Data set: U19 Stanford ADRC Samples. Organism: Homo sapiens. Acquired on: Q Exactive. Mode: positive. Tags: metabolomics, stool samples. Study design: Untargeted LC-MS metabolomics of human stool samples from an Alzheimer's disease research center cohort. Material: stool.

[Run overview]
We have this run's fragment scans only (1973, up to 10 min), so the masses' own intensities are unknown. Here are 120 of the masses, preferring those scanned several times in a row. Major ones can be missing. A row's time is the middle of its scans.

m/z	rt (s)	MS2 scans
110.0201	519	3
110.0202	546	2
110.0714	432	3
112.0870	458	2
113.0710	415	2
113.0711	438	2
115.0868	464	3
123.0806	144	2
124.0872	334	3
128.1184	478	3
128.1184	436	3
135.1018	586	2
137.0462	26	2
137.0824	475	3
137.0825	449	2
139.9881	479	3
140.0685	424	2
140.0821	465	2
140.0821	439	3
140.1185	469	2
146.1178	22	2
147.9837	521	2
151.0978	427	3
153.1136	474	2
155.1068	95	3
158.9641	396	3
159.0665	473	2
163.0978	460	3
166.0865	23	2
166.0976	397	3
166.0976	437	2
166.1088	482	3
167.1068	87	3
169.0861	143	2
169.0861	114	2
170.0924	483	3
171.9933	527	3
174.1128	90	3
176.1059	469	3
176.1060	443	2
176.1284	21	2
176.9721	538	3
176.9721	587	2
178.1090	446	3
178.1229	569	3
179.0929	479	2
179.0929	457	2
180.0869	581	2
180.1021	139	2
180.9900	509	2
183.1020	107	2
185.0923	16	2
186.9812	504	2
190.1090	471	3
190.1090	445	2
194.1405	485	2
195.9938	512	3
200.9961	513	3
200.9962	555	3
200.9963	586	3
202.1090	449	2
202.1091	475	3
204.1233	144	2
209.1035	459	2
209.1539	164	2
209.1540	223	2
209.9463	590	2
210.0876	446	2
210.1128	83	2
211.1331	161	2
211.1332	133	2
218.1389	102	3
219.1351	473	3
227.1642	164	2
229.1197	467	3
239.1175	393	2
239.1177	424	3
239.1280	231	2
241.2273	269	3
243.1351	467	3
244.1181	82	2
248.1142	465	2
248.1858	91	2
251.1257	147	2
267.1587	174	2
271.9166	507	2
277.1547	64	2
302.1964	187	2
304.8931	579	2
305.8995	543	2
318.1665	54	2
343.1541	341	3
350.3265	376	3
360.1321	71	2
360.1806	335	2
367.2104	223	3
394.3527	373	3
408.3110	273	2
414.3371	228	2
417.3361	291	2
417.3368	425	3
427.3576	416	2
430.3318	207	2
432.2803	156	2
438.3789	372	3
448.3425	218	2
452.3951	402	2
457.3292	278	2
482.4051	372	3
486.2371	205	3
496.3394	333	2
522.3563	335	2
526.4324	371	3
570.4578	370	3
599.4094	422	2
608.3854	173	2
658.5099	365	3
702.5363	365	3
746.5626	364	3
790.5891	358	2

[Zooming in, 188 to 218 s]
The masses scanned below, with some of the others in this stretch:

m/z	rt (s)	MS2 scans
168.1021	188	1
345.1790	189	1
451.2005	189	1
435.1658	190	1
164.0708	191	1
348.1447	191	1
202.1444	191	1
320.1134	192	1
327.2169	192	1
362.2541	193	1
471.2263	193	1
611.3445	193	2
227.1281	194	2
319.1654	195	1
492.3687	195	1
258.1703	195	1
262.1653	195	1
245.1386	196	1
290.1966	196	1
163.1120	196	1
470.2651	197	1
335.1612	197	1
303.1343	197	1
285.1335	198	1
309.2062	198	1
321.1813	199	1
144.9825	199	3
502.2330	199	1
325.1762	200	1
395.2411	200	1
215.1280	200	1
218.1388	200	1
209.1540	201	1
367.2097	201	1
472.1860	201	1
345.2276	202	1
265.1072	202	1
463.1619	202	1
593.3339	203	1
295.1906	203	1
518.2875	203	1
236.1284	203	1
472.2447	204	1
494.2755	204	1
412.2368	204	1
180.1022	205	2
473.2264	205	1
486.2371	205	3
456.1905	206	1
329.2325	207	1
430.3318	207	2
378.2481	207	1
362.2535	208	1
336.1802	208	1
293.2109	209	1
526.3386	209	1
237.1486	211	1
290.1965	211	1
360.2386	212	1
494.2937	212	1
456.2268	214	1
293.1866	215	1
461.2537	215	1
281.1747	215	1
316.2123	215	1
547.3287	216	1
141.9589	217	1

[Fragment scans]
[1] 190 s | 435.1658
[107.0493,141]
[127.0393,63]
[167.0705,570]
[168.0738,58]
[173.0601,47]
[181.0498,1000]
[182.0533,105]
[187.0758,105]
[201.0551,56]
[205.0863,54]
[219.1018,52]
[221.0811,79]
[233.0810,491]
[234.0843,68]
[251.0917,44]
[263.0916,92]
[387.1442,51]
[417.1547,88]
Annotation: C22H27O9+; most likely C22H26O9 as [M+H]+. No structure assigned.
Chance of each structure for C22H26O9 [M+H]+: Ciwujiatone, COc1cc(C(=O)C2COC(c3cc(OC)c(O)c(OC)c3)C2CO)cc(OC)c1O 0.45; COc1cc(C2OCC3C2COC3(O)c2cc(OC)c(O)c(OC)c2)cc(OC)c1O (in silico) 0.03; none of these 0.52
Peak formulas, by exact mass: 107.0493: C7H7O+; 127.0393: C6H7O3+; 167.0705: C9H11O3+; 173.0601: C11H9O2+; 181.0498: C9H9O4+; 187.0758: C12H11O2+; 201.0551: C12H9O3+; 205.0863: C12H13O3+; 219.1018: C13H15O3+; 221.0811: C12H13O4+; 233.0810: C13H13O4+; 251.0917: C13H15O5+ (C9H12O4 lost); 263.0916: C14H15O5+ (C8H12O4 lost); 387.1442: C21H23O7+ (CH4O2 lost); 417.1547: C22H25O8+ (H2O lost)

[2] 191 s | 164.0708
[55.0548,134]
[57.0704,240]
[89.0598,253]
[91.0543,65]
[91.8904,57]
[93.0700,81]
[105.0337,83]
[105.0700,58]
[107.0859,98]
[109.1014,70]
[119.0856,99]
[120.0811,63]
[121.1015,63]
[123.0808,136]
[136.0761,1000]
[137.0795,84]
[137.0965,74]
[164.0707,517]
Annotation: Ion formula C9H10NO2+; adduct and structure open.
Chance of each structure for C9H11NO3 [M+H-H2O]+: Tyrosine, NC(Cc1ccc(O)cc1)C(=O)O 0.15; none of these 0.85
Peak formulas, by exact mass: 55.0548: C4H7+ (C5H3NO2 lost); 91.0543: C7H7+ (C2H3NO2 lost); 93.0700: C7H9+ (C2HNO2 lost); 105.0337: C7H5O+ (C2H5NO lost); 105.0700: C8H9+ (CHNO2 lost); 120.0811: C8H10N+ (CO2 lost); 136.0761: C8H10NO+ (CO lost); 164.0707: C9H10NO2+ precursor

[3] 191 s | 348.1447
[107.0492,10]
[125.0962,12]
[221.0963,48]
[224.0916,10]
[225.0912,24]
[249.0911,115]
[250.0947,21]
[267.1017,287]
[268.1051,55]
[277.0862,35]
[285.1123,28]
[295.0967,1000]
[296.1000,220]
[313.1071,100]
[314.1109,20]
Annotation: C18H22NO6+; most likely C18H18O6 as [M+NH4]+. No structure assigned.
Peak formulas, by exact mass: 221.0963: C16H13O+; 249.0911: C17H13O2+; 267.1017: C17H15O3+; 295.0967: C18H15O4+ (2 H2O + NH3 lost); 313.1071: C18H17O5+ (H2O + NH3 lost)

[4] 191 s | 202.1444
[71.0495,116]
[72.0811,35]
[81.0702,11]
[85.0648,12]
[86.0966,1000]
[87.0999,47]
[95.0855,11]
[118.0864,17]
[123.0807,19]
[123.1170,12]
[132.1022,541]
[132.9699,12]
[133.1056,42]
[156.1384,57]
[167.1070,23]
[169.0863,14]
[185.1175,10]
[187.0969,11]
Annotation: C10H20NO3+; most likely C10H19NO3 as [M+H]+. No structure assigned. Class: Carboxylic acids and derivatives.
Peak formulas, by exact mass: 71.0495: C4H7O+ (C6H13NO2 lost); 86.0966: C5H12N+ (C5H8O3 lost); 132.1022: C6H14NO2+ (C4H6O lost); 156.1384: C9H18NO+ (CH2O2 lost)

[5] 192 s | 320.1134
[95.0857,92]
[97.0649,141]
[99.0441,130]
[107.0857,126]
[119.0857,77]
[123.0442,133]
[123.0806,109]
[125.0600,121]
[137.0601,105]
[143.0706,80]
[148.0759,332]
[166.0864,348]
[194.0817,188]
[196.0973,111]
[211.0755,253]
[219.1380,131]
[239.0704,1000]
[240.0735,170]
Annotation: Tentative formulas, best first: C16H18NO6+, score 0.87. Under C16H18NO6+: fragment formulas: 239.0704 C15H11O3+, 211.0755 C14H11O2+, 196.0973 C10H14NO3+, 194.0817 C10H12NO3+, 166.0864 C9H12NO2+, 148.0759 C9H10NO+, 143.0706 C7H11O3+, 137.0601 C8H9O2+, 125.0600 C7H9O2+, 123.0806 C8H11O+, 123.0442 C7H7O2+, 119.0857 C9H11+, 107.0857 C8H11+, 99.0441 C5H7O2+, 97.0649 C6H9O+, 95.0857 C7H11+. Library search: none.

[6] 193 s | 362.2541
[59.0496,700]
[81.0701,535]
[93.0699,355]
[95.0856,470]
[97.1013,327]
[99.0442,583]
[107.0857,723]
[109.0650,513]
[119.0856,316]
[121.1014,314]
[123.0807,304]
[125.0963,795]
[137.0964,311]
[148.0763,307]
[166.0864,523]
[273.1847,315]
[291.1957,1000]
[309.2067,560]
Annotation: Ion formula C18H36NO6+; adduct and structure open.
Peak formulas, by exact mass: 59.0496: C3H7O+; 81.0701: C6H9+; 93.0699: C7H9+; 95.0856: C7H11+; 97.1013: C7H13+; 99.0442: C5H7O2+; 107.0857: C8H11+; 109.0650: C7H9O+; 119.0856: C9H11+; 121.1014: C9H13+; 123.0807: C8H11O+; 125.0963: C8H13O+; 137.0964: C9H13O+; 166.0864: C9H12NO2+; 273.1847: C18H25O2+; 291.1957: C18H27O3+; 309.2067: C18H29O4+ (2 H2O + NH3 lost)

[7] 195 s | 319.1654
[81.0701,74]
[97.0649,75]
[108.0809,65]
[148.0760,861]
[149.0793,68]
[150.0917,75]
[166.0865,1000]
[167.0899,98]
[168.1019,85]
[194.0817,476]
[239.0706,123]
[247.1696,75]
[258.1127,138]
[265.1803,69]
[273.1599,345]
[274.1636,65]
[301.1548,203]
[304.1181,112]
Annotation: C17H23N2O4+; most likely C17H22N2O4 as [M+H]+. No structure assigned.
Peak formulas, by exact mass: 81.0701: C6H9+; 97.0649: C6H9O+; 108.0809: C7H10N+; 148.0760: C9H10NO+ (C8H13NO3 lost); 150.0917: C9H12NO+ (C8H11NO3 lost); 166.0865: C9H12NO2+ (C8H11NO2 lost); 168.1019: C9H14NO2+ (C8H9NO2 lost); 194.0817: C10H12NO3+ (C7H11NO lost); 247.1696: C16H23O2+ (CN2O2 lost); 258.1127: C15H16NO3+ (C2H7NO lost); 273.1599: C16H21N2O2+ (CH2O2 lost); 301.1548: C17H21N2O3+ (H2O lost)

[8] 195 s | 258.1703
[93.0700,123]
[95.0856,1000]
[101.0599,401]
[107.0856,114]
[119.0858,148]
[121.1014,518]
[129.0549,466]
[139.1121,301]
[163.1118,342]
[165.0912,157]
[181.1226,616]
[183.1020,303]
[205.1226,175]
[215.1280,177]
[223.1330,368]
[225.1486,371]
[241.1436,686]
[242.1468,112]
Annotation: Ion formula C13H24NO4+; adduct and structure open.
Peak formulas, by exact mass: 93.0700: C7H9+ (C6H15NO4 lost); 95.0856: C7H11+ (C6H13NO4 lost); 101.0599: C5H9O2+ (C8H15NO2 lost); 107.0856: C8H11+ (C5H13NO4 lost); 119.0858: C9H11+; 121.1014: C9H13+ (C4H11NO4 lost); 129.0549: C6H9O3+ (C7H15NO lost); 139.1121: C9H15O+ (C4H9NO3 lost); 163.1118: C11H15O+; 165.0912: C10H13O2+; 181.1226: C11H17O2+ (C2H7NO2 lost); 183.1020: C10H15O3+ (C3H9NO lost); 205.1226: C13H17O2+ (2 H2O + NH3 lost); 215.1280: C11H19O4+ (C2H5N lost); 223.1330: C13H19O3+ (H2O + NH3 lost); 241.1436: C13H21O4+ (NH3 lost)

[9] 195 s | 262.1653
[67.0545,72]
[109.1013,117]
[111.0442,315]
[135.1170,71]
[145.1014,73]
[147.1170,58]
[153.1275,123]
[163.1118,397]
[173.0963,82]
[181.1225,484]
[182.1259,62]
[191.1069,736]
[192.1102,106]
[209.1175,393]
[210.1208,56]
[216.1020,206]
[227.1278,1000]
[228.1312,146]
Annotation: C12H24NO5+; most likely C12H20O5 as [M+NH4]+. No structure assigned.
Peak formulas, by exact mass: 67.0545: C5H7+ (C7H17NO5 lost); 109.1013: C8H13+ (C4H11NO5 lost); 111.0442: C6H7O2+; 135.1170: C10H15+; 145.1014: C11H13+; 147.1170: C11H15+; 153.1275: C10H17O+ (C2H7NO4 lost); 163.1118: C11H15O+; 173.0963: C12H13O+; 181.1225: C11H17O2+; 191.1069: C12H15O2+; 209.1175: C12H17O3+ (2 H2O + NH3 lost); 227.1278: C12H19O4+ (H2O + NH3 lost)

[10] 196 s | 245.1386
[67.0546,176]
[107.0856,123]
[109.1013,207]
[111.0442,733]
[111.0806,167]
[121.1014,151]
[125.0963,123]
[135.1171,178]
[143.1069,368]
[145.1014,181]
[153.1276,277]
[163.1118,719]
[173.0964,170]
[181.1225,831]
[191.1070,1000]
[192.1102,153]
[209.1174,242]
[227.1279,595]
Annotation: Comes out with scan 9, and together they fit one molecule, C12H20O5, as [M+NH4]+ there and [M+H]+ here. The ion is then C12H21O5+.
Peak formulas, by exact mass: 67.0546: C5H7+ (C7H14O5 lost); 107.0856: C8H11+ (C4H10O5 lost); 109.1013: C8H13+ (C4H8O5 lost); 111.0442: C6H7O2+ (C6H14O3 lost); 111.0806: C7H11O+ (C5H10O4 lost); 121.1014: C9H13+ (C3H8O5 lost); 125.0963: C8H13O+ (C4H8O4 lost); 135.1171: C10H15+ (C2H6O5 lost); 143.1069: C8H15O2+ (C4H6O3 lost); 145.1014: C11H13+; 153.1276: C10H17O+ (C2H4O4 lost); 163.1118: C11H15O+; 173.0964: C12H13O+; 181.1225: C11H17O2+ (CH2O2 + H2O lost); 191.1070: C12H15O2+ (3 H2O lost); 209.1174: C12H17O3+ (2 H2O lost); 227.1279: C12H19O4+ (H2O lost)

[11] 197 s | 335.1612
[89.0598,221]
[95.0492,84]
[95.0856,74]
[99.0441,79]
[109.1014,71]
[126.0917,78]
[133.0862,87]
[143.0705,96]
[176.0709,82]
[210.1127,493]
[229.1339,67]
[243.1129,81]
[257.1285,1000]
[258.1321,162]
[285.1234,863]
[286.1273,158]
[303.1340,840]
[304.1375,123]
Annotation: C17H23N2O5+; most likely C17H22N2O5 as [M+H]+. No structure assigned.
Peak formulas, by exact mass: 95.0492: C6H7O+; 95.0856: C7H11+; 99.0441: C5H7O2+; 109.1014: C8H13+; 126.0917: C7H12NO+; 143.0705: C7H11O3+ (C10H12N2O2 lost); 176.0709: C10H10NO2+ (C7H13NO3 lost); 210.1127: C11H16NO3+ (C6H7NO2 lost); 229.1339: C14H17N2O+ (C3H6O4 lost); 243.1129: C14H15N2O2+ (C3H8O3 lost); 257.1285: C15H17N2O2+ (C2H6O3 lost); 285.1234: C16H17N2O3+; 303.1340: C16H19N2O4+ (CH4O lost)

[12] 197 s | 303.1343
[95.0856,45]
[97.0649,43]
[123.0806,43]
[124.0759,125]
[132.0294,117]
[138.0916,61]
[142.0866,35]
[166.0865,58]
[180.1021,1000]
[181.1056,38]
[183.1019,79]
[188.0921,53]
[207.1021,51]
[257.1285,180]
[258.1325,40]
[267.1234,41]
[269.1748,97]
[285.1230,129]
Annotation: Ion formula probably C16H19N2O4+.
Peak formulas, by exact mass: 95.0856: C7H11+; 97.0649: C6H9O+; 123.0806: C8H11O+ (C8H8N2O3 lost); 124.0759: C7H10NO+ (C9H9NO3 lost); 132.0294: C4H6NO4+ (C12H13N lost); 138.0916: C8H12NO+ (C8H7NO3 lost); 166.0865: C9H12NO2+ (C7H7NO2 lost); 180.1021: C10H14NO2+ (C6H5NO2 lost); 183.1019: C10H15O3+ (C6H4N2O lost); 188.0921: C8H14NO4+ (C8H5N lost); 207.1021: C12H15O3+ (C4H4N2O lost); 257.1285: C15H17N2O2+ (CH2O2 lost); 285.1230: C16H17N2O3+ (H2O lost)

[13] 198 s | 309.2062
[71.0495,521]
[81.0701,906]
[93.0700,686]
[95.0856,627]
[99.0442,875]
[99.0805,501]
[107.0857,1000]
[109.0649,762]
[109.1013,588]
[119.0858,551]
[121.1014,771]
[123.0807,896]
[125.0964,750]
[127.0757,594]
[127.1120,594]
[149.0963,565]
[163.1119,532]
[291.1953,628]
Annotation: Ion formula C18H29O4+; adduct and structure open.
Peak formulas, by exact mass: 71.0495: C4H7O+; 81.0701: C6H9+; 93.0700: C7H9+; 95.0856: C7H11+; 99.0442: C5H7O2+; 99.0805: C6H11O+; 107.0857: C8H11+; 109.0649: C7H9O+; 109.1013: C8H13+; 119.0858: C9H11+ (C9H18O4 lost); 121.1014: C9H13+ (C9H16O4 lost); 123.0807: C8H11O+ (C10H18O3 lost); 125.0964: C8H13O+ (C10H16O3 lost); 127.0757: C7H11O2+ (C11H18O2 lost); 127.1120: C8H15O+ (C10H14O3 lost); 149.0963: C10H13O+ (C8H16O3 lost); 163.1119: C11H15O+ (C7H14O3 lost); 291.1953: C18H27O3+ (H2O lost)

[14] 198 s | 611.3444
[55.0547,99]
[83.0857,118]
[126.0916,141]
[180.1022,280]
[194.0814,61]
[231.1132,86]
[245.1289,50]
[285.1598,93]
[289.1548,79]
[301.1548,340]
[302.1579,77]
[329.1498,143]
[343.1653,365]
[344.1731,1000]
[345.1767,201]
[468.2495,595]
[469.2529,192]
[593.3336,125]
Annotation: C33H47N4O7+; most likely C33H46N4O7 as [M+H]+. No structure assigned.
Peak formulas, by exact mass: 55.0547: C4H7+; 83.0857: C6H11+; 126.0916: C7H12NO+; 180.1022: C10H14NO2+; 194.0814: C10H12NO3+; 231.1132: C13H15N2O2+; 245.1289: C14H17N2O2+; 285.1598: C17H21N2O2+; 289.1548: C16H21N2O3+; 301.1548: C17H21N2O3+; 329.1498: C18H21N2O4+; 343.1653: C19H23N2O4+; 344.1731: C19H24N2O4+•; 468.2495: C26H34N3O5+ (C7H13NO2 lost); 593.3336: C33H45N4O6+ (H2O lost)

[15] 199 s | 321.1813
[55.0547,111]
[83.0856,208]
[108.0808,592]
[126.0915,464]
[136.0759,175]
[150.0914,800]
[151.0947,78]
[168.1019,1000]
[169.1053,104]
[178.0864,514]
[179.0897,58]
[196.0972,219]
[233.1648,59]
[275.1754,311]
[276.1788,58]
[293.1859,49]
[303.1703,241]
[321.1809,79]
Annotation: Ion formula C17H25N2O4+; adduct and structure open.
Peak formulas, by exact mass: 55.0547: C4H7+; 83.0856: C6H11+; 108.0808: C7H10N+; 126.0915: C7H12NO+ (C10H13NO3 lost); 136.0759: C8H10NO+ (C9H15NO3 lost); 150.0914: C9H12NO+ (C8H13NO3 lost); 168.1019: C9H14NO2+ (C8H11NO2 lost); 178.0864: C10H12NO2+ (C7H13NO2 lost); 196.0972: C10H14NO3+ (C7H11NO lost); 233.1648: C14H21N2O+ (C3H4O3 lost); 275.1754: C16H23N2O2+ (CH2O2 lost); 293.1859: C16H25N2O3+ (CO lost); 303.1703: C17H23N2O3+ (H2O lost); 321.1809: C17H25N2O4+ precursor

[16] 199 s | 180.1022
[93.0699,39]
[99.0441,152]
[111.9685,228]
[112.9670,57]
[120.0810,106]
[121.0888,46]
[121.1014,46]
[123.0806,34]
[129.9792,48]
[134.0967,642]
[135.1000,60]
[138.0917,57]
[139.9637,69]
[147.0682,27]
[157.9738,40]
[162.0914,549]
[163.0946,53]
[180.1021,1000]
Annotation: Ion formula C10H14NO2+; adduct and structure open. Possibly formed in the source.
Peak formulas, by exact mass: 93.0699: C7H9+ (C3H5NO2 lost); 99.0441: C5H7O2+ (C5H7N lost); 120.0810: C8H10N+ (C2H4O2 lost); 121.1014: C9H13+ (CHNO2 lost); 123.0806: C8H11O+ (C2H3NO lost); 134.0967: C9H12N+ (CH2O2 lost); 138.0917: C8H12NO+ (C2H2O lost); 162.0914: C10H12NO+ (H2O lost); 180.1021: C10H14NO2+ precursor

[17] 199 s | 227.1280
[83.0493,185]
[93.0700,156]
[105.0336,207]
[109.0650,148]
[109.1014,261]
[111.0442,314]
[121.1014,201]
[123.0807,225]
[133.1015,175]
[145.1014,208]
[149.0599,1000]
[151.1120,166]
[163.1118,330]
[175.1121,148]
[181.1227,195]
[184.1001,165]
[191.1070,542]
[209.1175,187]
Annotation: Elutes with scan 9, and together they fit one molecule, C12H20O5, as [M+NH4]+ there and [M+H-H2O]+ here. The ion is then C12H19O4+.
Peak formulas, by exact mass: 83.0493: C5H7O+ (C7H12O3 lost); 93.0700: C7H9+ (C5H10O4 lost); 105.0336: C7H5O+; 109.0650: C7H9O+ (C5H10O3 lost); 109.1014: C8H13+ (C4H6O4 lost); 111.0442: C6H7O2+ (C6H12O2 lost); 121.1014: C9H13+ (C3H6O4 lost); 123.0807: C8H11O+ (C4H8O3 lost); 133.1015: C10H13+ (C2H6O4 lost); 145.1014: C11H13+; 149.0599: C9H9O2+; 151.1120: C10H15O+ (C2H4O3 lost); 163.1118: C11H15O+ (CH2O2 + H2O lost); 181.1227: C11H17O2+ (CH2O2 lost); 191.1070: C12H15O2+ (2 H2O lost); 209.1175: C12H17O3+ (H2O lost)

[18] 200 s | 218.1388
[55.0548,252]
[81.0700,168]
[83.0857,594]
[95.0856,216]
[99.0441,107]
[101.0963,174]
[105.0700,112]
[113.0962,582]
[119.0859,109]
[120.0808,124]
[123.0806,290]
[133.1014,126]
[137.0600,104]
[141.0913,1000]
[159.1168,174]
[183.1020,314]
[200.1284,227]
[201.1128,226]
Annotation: Ion formula C10H20NO4+; adduct and structure open.
Peak formulas, by exact mass: 55.0548: C4H7+ (C6H13NO4 lost); 81.0700: C6H9+ (C4H11NO4 lost); 83.0857: C6H11+ (C4H9NO4 lost); 95.0856: C7H11+ (C3H9NO4 lost); 99.0441: C5H7O2+ (C5H13NO2 lost); 101.0963: C6H13O+ (C4H7NO3 lost); 105.0700: C8H9+; 113.0962: C7H13O+ (C3H7NO3 lost); 119.0859: C9H11+; 123.0806: C8H11O+; 137.0600: C8H9O2+; 141.0913: C8H13O2+ (C2H7NO2 lost); 183.1020: C10H15O3+ (H2O + NH3 lost); 200.1284: C10H18NO3+ (H2O lost); 201.1128: C10H17O4+ (NH3 lost)

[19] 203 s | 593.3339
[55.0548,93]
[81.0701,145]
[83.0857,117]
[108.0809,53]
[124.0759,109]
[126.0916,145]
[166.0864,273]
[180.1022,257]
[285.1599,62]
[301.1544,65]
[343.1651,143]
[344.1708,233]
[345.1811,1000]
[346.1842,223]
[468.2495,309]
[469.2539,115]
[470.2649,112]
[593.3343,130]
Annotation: [M+H]+ of C33H44N4O6; best candidate, uncertain: Urobilinogen, CCC1=C(C)C(Cc2[nH]c(Cc3[nH]c(CC4NC(=O)C(C)=C4CC)c(C)c3CCC(=O)O)c(CCC(=O)O)c2C)NC1=O.
Chance of each structure for C33H44N4O6 [M+H]+: Urobilinogen, CCC1=C(C)C(Cc2[nH]c(Cc3[nH]c(CC4NC(=O)C(C)=C4CC)c(C)c3CCC(=O)O)c(CCC(=O)O)c2C)NC1=O 0.52; none of these 0.48
Peak formulas, by exact mass: 55.0548: C4H7+; 81.0701: C6H9+; 83.0857: C6H11+; 108.0809: C7H10N+; 124.0759: C7H10NO+; 126.0916: C7H12NO+; 166.0864: C9H12NO2+; 180.1022: C10H14NO2+; 285.1599: C17H21N2O2+; 301.1544: C17H21N2O3+; 343.1651: C19H23N2O4+; 344.1708: C14H24N4O6+•; 345.1811: C19H25N2O4+; 468.2495: C26H34N3O5+ (C7H11NO lost); 470.2649: C26H36N3O5+ (C7H9NO lost); 593.3343: C33H45N4O6+ precursor

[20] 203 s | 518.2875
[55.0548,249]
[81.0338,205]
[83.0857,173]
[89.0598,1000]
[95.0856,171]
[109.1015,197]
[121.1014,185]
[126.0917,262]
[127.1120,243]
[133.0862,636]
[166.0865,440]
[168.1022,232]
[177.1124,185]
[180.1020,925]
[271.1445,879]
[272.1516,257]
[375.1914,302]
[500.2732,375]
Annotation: Small ions: 133.0862 C6H13O3+, 127.1120 C8H15O+, 126.0917 C7H12NO+, 121.1014 C9H13+, 109.1015 C8H13+, 95.0856 C7H11+, 89.0598 C4H9O2+, 83.0857 C6H11+, 81.0338 C5H5O+, 55.0548 C4H7+. Possible markers: 133.0862 (polyethylene glycol unit), 89.0598 (polyethylene glycol unit). Tentative formulas, best first: C27H40N3O7+, score 0.33. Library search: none.

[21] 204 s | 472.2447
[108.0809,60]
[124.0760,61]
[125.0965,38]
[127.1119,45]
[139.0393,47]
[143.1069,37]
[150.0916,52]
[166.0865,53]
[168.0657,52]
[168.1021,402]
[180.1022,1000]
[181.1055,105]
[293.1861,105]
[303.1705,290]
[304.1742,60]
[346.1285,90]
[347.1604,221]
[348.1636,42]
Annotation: Ion formula probably C25H34N3O6+.
Peak formulas, by exact mass: 108.0809: C7H10N+; 124.0760: C7H10NO+; 127.1119: C8H15O+; 139.0393: C7H7O3+; 150.0916: C9H12NO+; 166.0865: C9H12NO2+; 168.0657: C8H10NO3+; 168.1021: C9H14NO2+; 180.1022: C10H14NO2+; 293.1861: C16H25N2O3+ (C9H9NO3 lost); 303.1705: C17H23N2O3+ (C8H11NO3 lost); 346.1285: C18H20NO6+ (C7H14N2 lost); 347.1604: C18H23N2O5+ (C7H11NO lost)

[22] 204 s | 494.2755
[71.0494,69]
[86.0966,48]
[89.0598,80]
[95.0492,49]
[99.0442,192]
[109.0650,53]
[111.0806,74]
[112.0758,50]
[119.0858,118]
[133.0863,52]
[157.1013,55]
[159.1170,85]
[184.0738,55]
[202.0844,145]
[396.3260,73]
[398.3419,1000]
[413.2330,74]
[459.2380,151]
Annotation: Ion formula probably C26H40NO8+. This scan alone may not settle the call. Much of the strong signal is not assigned to this ion.

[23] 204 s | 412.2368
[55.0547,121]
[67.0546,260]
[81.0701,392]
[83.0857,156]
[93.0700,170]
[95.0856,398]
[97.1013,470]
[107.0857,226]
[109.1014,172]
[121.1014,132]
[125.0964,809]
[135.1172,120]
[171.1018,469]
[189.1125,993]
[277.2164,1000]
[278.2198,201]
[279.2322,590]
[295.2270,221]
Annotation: Ion formula probably C18H38NO7S+. This scan alone may not settle the call.
Peak formulas, by exact mass: 55.0547: C4H7+; 67.0546: C5H7+; 81.0701: C6H9+; 83.0857: C6H11+; 93.0700: C7H9+; 95.0856: C7H11+; 97.1013: C7H13+; 107.0857: C8H11+; 109.1014: C8H13+; 121.1014: C9H13+; 125.0964: C8H13O+; 135.1172: C10H15+; 171.1018: C9H15O3+; 189.1125: C9H17O4+

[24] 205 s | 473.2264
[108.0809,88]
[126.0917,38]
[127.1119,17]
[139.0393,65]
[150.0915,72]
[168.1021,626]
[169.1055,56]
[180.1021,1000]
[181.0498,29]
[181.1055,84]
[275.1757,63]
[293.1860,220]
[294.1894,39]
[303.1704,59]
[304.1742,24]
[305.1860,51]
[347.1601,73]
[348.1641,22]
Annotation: Small ions: 150.0915 C9H12NO+, 139.0393 C7H7O3+, 108.0809 C7H10N+. No formula scored well. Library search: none.

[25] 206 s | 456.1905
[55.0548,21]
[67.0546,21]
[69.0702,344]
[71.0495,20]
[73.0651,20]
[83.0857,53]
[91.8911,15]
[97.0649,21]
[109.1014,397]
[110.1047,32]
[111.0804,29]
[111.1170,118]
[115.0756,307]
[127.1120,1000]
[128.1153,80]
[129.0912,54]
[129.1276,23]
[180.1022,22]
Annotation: Small ions: 129.0912 C7H13O2+, 127.1120 C8H15O+, 115.0756 C6H11O2+, 111.1170 C8H15+, 109.1014 C8H13+, 83.0857 C6H11+, 69.0702 C5H9+. Tentative formulas, best first: C18H34NO10S+, score 0.18. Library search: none.

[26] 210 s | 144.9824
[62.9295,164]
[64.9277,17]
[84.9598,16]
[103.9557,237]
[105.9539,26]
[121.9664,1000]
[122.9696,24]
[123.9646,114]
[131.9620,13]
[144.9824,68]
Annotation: Likely inorganic or metal-containing ion.

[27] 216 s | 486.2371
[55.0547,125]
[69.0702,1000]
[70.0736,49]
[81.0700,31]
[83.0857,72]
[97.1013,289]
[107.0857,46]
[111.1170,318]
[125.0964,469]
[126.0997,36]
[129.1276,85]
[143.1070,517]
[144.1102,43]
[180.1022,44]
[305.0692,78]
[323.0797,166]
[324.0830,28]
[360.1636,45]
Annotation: Small ions: 143.1070 C8H15O2+, 129.1276 C8H17O+, 125.0964 C8H13O+, 111.1170 C8H15+, 97.1013 C7H13+, 83.0857 C6H11+, 69.0702 C5H9+, 55.0547 C4H7+. No formula scored well. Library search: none.

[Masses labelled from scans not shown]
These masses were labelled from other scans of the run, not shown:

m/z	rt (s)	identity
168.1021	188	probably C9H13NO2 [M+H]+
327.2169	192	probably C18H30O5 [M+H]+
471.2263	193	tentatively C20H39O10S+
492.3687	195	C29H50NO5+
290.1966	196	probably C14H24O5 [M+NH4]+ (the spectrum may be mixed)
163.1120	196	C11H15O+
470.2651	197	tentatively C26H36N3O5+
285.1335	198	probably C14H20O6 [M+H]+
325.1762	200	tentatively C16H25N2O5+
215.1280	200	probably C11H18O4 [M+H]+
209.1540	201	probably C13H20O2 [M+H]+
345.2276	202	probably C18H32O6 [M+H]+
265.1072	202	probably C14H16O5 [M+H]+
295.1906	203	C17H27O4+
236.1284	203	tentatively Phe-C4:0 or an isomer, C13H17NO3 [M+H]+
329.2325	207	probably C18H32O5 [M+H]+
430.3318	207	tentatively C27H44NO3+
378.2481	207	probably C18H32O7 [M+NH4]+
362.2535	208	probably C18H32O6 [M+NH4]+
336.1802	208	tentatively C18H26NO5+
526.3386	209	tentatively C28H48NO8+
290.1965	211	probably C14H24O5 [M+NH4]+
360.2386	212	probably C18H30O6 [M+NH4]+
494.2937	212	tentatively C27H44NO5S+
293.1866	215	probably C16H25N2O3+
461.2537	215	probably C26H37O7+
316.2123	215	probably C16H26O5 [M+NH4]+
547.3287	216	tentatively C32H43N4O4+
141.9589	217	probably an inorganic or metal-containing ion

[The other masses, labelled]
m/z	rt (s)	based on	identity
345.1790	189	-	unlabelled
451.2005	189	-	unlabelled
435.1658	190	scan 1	probably C22H26O9 [M+H]+
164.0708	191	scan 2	C9H10NO2+
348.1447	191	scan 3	probably C18H18O6 [M+NH4]+
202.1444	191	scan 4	probably C10H19NO3 [M+H]+
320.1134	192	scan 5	unlabelled
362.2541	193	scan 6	C18H36NO6+
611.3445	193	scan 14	probably C33H46N4O7 [M+H]+
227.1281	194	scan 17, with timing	probably [M+H-H2O]+ of the molecule that gives 262.1653 (C12H20O5)
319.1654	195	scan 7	probably C17H22N2O4 [M+H]+
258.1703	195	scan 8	C13H24NO4+
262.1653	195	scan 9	probably C12H20O5 [M+NH4]+
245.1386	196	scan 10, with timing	probably [M+H]+ of the molecule that gives 262.1653 (C12H20O5)
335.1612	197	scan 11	probably C17H22N2O5 [M+H]+
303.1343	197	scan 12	tentatively C16H19N2O4+
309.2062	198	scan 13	C18H29O4+
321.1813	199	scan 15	C17H25N2O4+
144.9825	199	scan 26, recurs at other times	probably an inorganic or metal-containing ion (perhaps background, or a peak's tail)
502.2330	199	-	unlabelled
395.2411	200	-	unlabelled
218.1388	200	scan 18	C10H20NO4+
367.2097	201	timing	probably [M+Na]+ of the molecule that gives 345.2276 (C18H32O6)
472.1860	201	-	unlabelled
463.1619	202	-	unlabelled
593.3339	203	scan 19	tentatively Urobilinogen, C33H44N4O6 [M+H]+
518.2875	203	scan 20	unlabelled
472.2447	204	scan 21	tentatively C25H34N3O6+
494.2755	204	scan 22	tentatively C26H40NO8+ (the spectrum may be mixed)
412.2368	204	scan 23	tentatively C18H38NO7S+
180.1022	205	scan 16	C10H14NO2+
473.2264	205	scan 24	unlabelled
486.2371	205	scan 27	unlabelled
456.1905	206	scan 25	unlabelled
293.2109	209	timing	probably [M+H-2H2O]+ of the molecule that gives 329.2325 (C18H32O5)
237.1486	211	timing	probably [M+H-2H2O]+ of the molecule that gives 290.1965 (C14H24O5)
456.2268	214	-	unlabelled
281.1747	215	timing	probably [M+H-H2O]+ of the molecule that gives 316.2123 (C16H26O5)

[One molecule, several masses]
- At 195 s, 3 masses probably come from one molecule, C12H20O5: 262.1653 [M+NH4]+, 245.1386 [M+H]+ and 227.1281 [M+H-H2O]+.
- At 202 s, 2 masses probably come from one molecule, C18H32O6: 345.2276 [M+H]+ and 367.2097 [M+Na]+.
- At 207 s, 2 masses probably come from one molecule, C18H32O5: 329.2325 [M+H]+ and 293.2109 [M+H-2H2O]+.
- At 211 s, 2 masses probably come from one molecule, C14H24O5: 290.1965 [M+NH4]+ and 237.1486 [M+H-2H2O]+.
- At 215 s, 2 masses probably come from one molecule, C16H26O5: 316.2123 [M+NH4]+ and 281.1747 [M+H-H2O]+.